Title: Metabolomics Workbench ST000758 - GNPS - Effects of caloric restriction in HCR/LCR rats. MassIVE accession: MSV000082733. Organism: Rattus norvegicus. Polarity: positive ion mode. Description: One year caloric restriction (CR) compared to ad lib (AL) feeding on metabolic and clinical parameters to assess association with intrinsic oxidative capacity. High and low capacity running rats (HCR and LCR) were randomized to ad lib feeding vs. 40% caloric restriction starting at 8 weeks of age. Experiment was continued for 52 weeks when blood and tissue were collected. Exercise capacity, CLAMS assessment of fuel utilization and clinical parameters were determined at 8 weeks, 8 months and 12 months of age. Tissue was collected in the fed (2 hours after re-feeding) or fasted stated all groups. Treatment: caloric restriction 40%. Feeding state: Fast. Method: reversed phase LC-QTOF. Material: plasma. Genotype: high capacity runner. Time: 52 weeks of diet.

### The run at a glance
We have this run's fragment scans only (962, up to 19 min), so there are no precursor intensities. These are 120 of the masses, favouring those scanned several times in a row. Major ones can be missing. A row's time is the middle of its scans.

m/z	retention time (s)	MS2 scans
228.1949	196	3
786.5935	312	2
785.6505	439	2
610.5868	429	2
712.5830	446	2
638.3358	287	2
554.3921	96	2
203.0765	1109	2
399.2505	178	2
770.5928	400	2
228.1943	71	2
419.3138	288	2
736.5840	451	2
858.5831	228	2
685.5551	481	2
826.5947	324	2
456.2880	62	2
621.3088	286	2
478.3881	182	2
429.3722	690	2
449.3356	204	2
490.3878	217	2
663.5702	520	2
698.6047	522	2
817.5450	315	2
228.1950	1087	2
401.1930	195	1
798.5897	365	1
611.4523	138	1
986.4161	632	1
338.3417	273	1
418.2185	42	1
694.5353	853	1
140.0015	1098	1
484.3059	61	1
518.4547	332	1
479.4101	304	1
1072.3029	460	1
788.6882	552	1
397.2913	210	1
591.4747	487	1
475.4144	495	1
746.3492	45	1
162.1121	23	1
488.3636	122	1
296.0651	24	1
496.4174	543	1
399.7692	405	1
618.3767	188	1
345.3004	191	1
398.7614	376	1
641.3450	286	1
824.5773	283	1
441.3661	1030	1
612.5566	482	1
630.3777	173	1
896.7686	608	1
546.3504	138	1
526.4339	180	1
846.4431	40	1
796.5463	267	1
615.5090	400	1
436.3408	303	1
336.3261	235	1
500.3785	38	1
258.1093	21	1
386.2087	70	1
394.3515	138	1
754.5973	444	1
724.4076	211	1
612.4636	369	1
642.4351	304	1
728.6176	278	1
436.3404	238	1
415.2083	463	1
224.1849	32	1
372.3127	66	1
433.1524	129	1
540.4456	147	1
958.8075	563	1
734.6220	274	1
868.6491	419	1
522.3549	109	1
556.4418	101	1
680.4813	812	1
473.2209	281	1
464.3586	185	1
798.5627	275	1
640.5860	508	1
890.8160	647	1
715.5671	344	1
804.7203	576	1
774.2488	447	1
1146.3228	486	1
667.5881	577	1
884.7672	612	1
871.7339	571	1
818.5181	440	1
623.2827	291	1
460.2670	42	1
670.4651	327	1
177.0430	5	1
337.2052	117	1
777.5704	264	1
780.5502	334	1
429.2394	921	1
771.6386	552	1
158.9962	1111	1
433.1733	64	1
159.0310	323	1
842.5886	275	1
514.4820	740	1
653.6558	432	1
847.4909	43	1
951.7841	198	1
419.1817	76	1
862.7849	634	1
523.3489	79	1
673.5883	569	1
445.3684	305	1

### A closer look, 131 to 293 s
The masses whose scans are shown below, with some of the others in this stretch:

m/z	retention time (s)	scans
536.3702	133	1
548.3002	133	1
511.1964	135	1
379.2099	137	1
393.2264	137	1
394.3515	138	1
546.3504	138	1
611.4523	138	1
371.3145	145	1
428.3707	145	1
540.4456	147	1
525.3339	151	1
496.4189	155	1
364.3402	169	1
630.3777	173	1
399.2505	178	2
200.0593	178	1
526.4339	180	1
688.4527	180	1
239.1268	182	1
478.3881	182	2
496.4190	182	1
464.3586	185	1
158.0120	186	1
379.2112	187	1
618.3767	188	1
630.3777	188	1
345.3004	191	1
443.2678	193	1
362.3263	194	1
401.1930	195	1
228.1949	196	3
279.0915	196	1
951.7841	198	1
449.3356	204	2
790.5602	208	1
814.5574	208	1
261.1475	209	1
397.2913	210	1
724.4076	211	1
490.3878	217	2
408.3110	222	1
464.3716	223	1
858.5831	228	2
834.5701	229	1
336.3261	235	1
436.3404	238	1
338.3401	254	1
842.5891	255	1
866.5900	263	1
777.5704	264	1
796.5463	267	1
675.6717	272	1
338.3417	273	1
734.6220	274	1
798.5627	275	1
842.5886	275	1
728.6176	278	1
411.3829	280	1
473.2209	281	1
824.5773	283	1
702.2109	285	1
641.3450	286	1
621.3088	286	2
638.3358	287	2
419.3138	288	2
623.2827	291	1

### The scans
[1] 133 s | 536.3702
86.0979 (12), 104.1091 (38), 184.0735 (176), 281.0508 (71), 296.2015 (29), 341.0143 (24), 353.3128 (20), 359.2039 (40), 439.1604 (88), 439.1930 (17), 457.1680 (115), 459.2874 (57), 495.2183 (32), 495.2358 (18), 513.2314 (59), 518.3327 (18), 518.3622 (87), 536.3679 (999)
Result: Probably LPC 19:1, C27H54NO7P, as [M+H]+.

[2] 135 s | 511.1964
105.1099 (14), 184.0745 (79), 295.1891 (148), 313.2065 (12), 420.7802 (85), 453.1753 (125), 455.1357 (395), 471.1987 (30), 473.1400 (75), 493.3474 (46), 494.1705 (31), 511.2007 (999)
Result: Tentative composition C23H38NaO7P2+. Another ion of the same compound would help confirm this.
Peak assignments:
511.2007 C23H38NaO7P2+ precursor
455.1357 C19H30NaO7P2+ loss of C4H8

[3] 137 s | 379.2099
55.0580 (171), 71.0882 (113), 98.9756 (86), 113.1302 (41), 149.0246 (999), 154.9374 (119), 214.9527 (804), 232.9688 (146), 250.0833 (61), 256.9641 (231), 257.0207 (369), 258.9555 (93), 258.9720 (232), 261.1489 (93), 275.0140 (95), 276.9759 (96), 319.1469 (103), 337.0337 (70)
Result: Composition C21H31O6+; not identified further. A better scan would help confirm this. Much of the strong signal is not assigned to this ion.

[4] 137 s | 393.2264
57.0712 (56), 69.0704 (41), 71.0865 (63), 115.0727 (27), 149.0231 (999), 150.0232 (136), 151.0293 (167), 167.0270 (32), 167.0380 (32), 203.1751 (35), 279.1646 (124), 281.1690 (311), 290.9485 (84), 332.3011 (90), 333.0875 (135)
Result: Tentative composition C22H33O6+. A better scan would help confirm this.
Peak assignments:
149.0231 C8H5O3+
71.0865 C5H11+
69.0704 C5H9+

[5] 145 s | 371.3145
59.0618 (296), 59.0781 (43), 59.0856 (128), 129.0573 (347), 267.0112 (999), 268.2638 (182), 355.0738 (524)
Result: Tentative composition C22H43O4+. The call may need more than this one scan. Much of the strong signal is not assigned to this ion.

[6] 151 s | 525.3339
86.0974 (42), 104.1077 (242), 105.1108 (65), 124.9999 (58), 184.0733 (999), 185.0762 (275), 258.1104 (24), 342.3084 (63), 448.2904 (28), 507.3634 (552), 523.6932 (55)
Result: Tentative composition C25H51NO8P+. What was isolated is the M+1 isotope of that ion.

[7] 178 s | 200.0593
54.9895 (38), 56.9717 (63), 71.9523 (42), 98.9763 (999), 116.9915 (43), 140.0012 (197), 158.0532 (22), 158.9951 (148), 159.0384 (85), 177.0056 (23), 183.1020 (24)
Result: Reads as calcium adduct ion (CaC7H14NO3+).

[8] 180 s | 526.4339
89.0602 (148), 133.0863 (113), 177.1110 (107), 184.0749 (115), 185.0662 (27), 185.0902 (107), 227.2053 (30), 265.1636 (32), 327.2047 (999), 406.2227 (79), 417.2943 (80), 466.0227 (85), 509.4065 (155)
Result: Precursor loses NH3 to 509.4065. Low-mass fragments fit 133.0863 C6H13O3+, 89.0602 C4H9O2+.

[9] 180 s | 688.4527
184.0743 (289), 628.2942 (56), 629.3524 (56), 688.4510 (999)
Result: Likely formula C36H66NO9P ([M+H]+, ion C36H67NO9P+).
Peak assignments:
688.4510 C36H67NO9P+ precursor
184.0743 C5H15NO4P+

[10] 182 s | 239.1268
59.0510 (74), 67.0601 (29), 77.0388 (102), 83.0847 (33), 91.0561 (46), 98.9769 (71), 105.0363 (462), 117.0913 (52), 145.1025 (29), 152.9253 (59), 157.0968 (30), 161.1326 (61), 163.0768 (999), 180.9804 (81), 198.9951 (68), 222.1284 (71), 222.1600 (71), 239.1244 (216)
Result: Low-mass fragments fit 161.1326 C12H17+, 117.0913 C6H13O2+, 77.0388 C6H5+.

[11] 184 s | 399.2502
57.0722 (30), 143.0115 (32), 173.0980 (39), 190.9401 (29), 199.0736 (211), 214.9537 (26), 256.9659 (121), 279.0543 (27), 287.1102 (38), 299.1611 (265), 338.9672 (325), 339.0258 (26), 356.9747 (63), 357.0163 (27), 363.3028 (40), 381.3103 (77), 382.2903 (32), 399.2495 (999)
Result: Composition C18H40O7P+; not identified further.

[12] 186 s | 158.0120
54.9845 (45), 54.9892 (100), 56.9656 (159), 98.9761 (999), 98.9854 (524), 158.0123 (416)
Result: Reads as inorganic or metal-containing ion.

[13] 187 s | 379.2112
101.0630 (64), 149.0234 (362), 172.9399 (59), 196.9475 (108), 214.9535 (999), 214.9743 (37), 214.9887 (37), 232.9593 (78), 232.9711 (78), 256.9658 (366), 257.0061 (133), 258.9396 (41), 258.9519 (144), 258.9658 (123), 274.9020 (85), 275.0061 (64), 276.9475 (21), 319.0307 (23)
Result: Tentative composition C21H31O6+. A better scan would help confirm this. Much of the strong signal is not assigned to this ion.

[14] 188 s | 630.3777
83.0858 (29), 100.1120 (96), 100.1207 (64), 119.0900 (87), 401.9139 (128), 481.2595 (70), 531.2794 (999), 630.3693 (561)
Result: Low-mass fragments fit 100.1120 C6H14N+. Candidate ion formulas, none certain: C39H52NO6+ 0.15.

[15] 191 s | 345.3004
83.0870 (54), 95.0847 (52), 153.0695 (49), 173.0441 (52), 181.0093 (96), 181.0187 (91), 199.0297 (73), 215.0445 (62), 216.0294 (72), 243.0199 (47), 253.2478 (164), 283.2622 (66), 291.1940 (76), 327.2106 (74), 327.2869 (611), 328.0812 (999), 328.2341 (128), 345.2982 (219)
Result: Tentative composition C20H41O4+. A better scan would help confirm this. Much of the strong signal is not assigned to this ion.

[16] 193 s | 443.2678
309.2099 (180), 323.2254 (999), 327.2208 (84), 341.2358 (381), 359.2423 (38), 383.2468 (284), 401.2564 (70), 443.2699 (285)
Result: Precursor loses C2H4O2 to 383.2468. Candidate ion formulas, none certain: C20H45O6P2+ 0.27.

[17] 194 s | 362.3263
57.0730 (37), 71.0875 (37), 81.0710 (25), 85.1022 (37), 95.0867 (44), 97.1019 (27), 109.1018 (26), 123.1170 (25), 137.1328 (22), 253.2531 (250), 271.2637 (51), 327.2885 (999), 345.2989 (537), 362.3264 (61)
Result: Probably MG 17:0, C20H40O4, as [M+NH4]+.
Peak assignments:
362.3264 C20H44NO4+ precursor
345.2989 C20H41O4+ loss of NH3
327.2885 C20H39O3+ loss of H2O + NH3
271.2637 C17H35O2+ loss of C3H9NO2
253.2531 C17H33O+

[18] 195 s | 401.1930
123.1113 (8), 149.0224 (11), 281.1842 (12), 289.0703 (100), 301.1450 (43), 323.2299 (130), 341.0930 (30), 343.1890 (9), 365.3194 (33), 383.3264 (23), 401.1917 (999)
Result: Tentative composition C21H30NaO6+. A better scan would help confirm this.

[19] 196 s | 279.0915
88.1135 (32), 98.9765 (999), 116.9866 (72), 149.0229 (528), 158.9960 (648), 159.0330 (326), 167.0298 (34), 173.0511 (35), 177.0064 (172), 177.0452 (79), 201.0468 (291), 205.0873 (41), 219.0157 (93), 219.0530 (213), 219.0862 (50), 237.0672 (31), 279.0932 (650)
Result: Reads as metal adduct ion.

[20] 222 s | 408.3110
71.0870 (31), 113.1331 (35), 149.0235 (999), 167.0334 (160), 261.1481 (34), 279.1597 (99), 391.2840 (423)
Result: Likely formula C24H38O4 ([M+NH4]+, ion C24H42NO4+).
Peak assignments:
391.2840 C24H39O4+ loss of NH3
279.1597 C16H23O4+
167.0334 C8H7O4+
149.0235 C8H5O3+

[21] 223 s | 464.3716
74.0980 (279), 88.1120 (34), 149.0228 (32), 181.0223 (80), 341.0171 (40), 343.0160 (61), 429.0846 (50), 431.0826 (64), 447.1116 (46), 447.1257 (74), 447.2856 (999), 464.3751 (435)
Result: Tentative composition C28H50NO4+. A better scan would help confirm this. Much of the strong signal is not assigned to this ion.

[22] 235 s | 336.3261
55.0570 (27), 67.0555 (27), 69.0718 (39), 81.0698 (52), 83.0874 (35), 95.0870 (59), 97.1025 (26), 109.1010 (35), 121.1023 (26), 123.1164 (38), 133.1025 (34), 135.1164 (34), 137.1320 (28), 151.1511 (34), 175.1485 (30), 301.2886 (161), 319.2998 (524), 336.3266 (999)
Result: Composition C22H42NO+; not identified further.
Peak assignments:
336.3266 C22H42NO+ precursor
319.2998 C22H39O+ loss of NH3
301.2886 C22H37+ loss of H2O + NH3
175.1485 C13H19+
137.1320 C10H17+
135.1164 C10H15+
123.1164 C9H15+
109.1010 C8H13+
81.0698 C6H9+

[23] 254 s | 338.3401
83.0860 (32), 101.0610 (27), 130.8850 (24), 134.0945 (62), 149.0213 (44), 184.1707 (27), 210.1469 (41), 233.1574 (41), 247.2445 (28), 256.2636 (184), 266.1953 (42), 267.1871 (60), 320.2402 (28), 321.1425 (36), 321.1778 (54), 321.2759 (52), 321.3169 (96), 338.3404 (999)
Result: Tentative composition C22H44NO+.

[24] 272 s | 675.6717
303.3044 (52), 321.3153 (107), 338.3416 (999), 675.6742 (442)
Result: Composition C44H87N2O2+; not identified further. Likely class: Fatty Acyls.
Peak assignments:
675.6742 C44H87N2O2+ precursor
338.3416 C22H44NO+
321.3153 C22H41O+
303.3044 C22H39+

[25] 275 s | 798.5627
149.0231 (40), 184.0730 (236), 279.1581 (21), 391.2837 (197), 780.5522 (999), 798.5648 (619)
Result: Likely formula C44H80NO9P ([M+H]+, ion C44H81NO9P+). Likely class: Glycerophospholipids.
Peak assignments:
798.5648 C44H81NO9P+ precursor
780.5522 C44H79NO8P+ loss of H2O
391.2837 C24H39O4+
184.0730 C5H15NO4P+

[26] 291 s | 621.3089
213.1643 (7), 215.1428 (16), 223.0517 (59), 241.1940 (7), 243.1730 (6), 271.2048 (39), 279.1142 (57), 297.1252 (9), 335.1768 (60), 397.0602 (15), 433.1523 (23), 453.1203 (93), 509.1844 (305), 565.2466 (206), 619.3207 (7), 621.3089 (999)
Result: Likely formula C33H50O7P2 ([M+H]+, ion C33H51O7P2+). Likely class: Benzene and substituted derivatives.
Peak assignments:
621.3089 C33H51O7P2+ precursor
565.2466 C29H43O7P2+ loss of C4H8
509.1844 C25H35O7P2+
453.1203 C21H27O7P2+
433.1523 C19H31O7P2+
397.0602 C17H19O7P2+
279.1142 C15H20O3P+
271.2048 C19H27O+
223.0517 C11H12O3P+
215.1428 C15H19O+

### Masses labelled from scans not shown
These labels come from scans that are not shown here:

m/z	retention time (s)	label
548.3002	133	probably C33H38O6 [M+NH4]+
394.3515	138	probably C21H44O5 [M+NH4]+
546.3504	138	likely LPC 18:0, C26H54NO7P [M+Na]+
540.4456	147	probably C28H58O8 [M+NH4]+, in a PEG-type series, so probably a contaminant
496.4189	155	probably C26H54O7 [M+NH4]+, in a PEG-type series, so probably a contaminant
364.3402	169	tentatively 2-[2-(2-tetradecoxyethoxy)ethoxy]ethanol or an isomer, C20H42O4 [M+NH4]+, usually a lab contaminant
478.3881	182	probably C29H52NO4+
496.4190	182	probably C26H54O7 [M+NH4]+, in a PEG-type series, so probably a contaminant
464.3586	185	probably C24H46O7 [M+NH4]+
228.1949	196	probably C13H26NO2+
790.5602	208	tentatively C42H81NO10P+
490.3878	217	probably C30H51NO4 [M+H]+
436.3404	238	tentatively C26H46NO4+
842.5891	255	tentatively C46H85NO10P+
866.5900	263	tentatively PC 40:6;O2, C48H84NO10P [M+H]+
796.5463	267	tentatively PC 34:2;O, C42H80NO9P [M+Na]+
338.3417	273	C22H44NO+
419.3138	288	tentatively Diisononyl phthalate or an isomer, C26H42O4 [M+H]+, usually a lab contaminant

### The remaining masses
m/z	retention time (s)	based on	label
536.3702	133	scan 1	likely LPC 19:1, C27H54NO7P [M+H]+
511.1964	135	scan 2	tentatively C23H38NaO7P2+
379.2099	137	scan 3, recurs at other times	probably C21H31O6+ (the spectrum may be mixed) (perhaps background, or a peak's tail)
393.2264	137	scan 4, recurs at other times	tentatively C22H33O6+ (perhaps background, or a peak's tail)
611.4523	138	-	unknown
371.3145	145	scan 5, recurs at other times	tentatively C22H43O4+ (the spectrum may be mixed) (perhaps background, or a peak's tail)
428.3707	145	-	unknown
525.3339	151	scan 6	perhaps an isotope peak of C25H51NO8P+
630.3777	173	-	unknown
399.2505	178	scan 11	probably C18H40O7P+
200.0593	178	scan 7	probably a calcium adduct ion
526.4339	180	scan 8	unknown
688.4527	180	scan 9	probably C36H66NO9P [M+H]+
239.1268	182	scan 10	unknown
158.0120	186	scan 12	probably an inorganic or metal-containing ion
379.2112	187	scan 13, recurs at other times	tentatively C21H31O6+ (the spectrum may be mixed) (perhaps background, or a peak's tail)
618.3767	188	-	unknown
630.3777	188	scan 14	unknown
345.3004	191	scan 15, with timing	probably [M+H]+ of the molecule that gives 362.3263 (likely MG 17:0)
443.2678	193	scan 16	unknown
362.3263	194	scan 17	likely MG 17:0, C20H40O4 [M+NH4]+
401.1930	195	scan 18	tentatively C21H30NaO6+
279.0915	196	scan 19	probably a metal adduct ion
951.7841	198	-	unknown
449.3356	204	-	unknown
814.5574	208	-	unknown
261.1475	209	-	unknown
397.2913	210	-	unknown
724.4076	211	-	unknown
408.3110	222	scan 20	probably C24H38O4 [M+NH4]+
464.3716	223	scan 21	tentatively C28H50NO4+ (the spectrum may be mixed)
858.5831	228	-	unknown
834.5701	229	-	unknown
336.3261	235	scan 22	C22H42NO+
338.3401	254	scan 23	tentatively C22H44NO+
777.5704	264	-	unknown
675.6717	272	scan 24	C44H87N2O2+
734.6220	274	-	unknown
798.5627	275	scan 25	probably C44H80NO9P [M+H]+
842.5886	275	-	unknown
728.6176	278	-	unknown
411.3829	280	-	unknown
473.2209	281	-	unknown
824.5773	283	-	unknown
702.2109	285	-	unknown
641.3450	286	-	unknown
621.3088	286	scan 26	probably C33H50O7P2 [M+H]+
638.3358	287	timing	probably [M+NH4]+ of the molecule that gives 621.3088 (C33H50O7P2)
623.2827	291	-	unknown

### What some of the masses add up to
- At 194 s, 2 masses probably come from one molecule, likely MG 17:0 (C20H40O4): 362.3263 [M+NH4]+ and 345.3004 [M+H]+.
- At 286 s, 2 masses probably come from one molecule, C33H50O7P2: 621.3088 [M+H]+ and 638.3358 [M+NH4]+.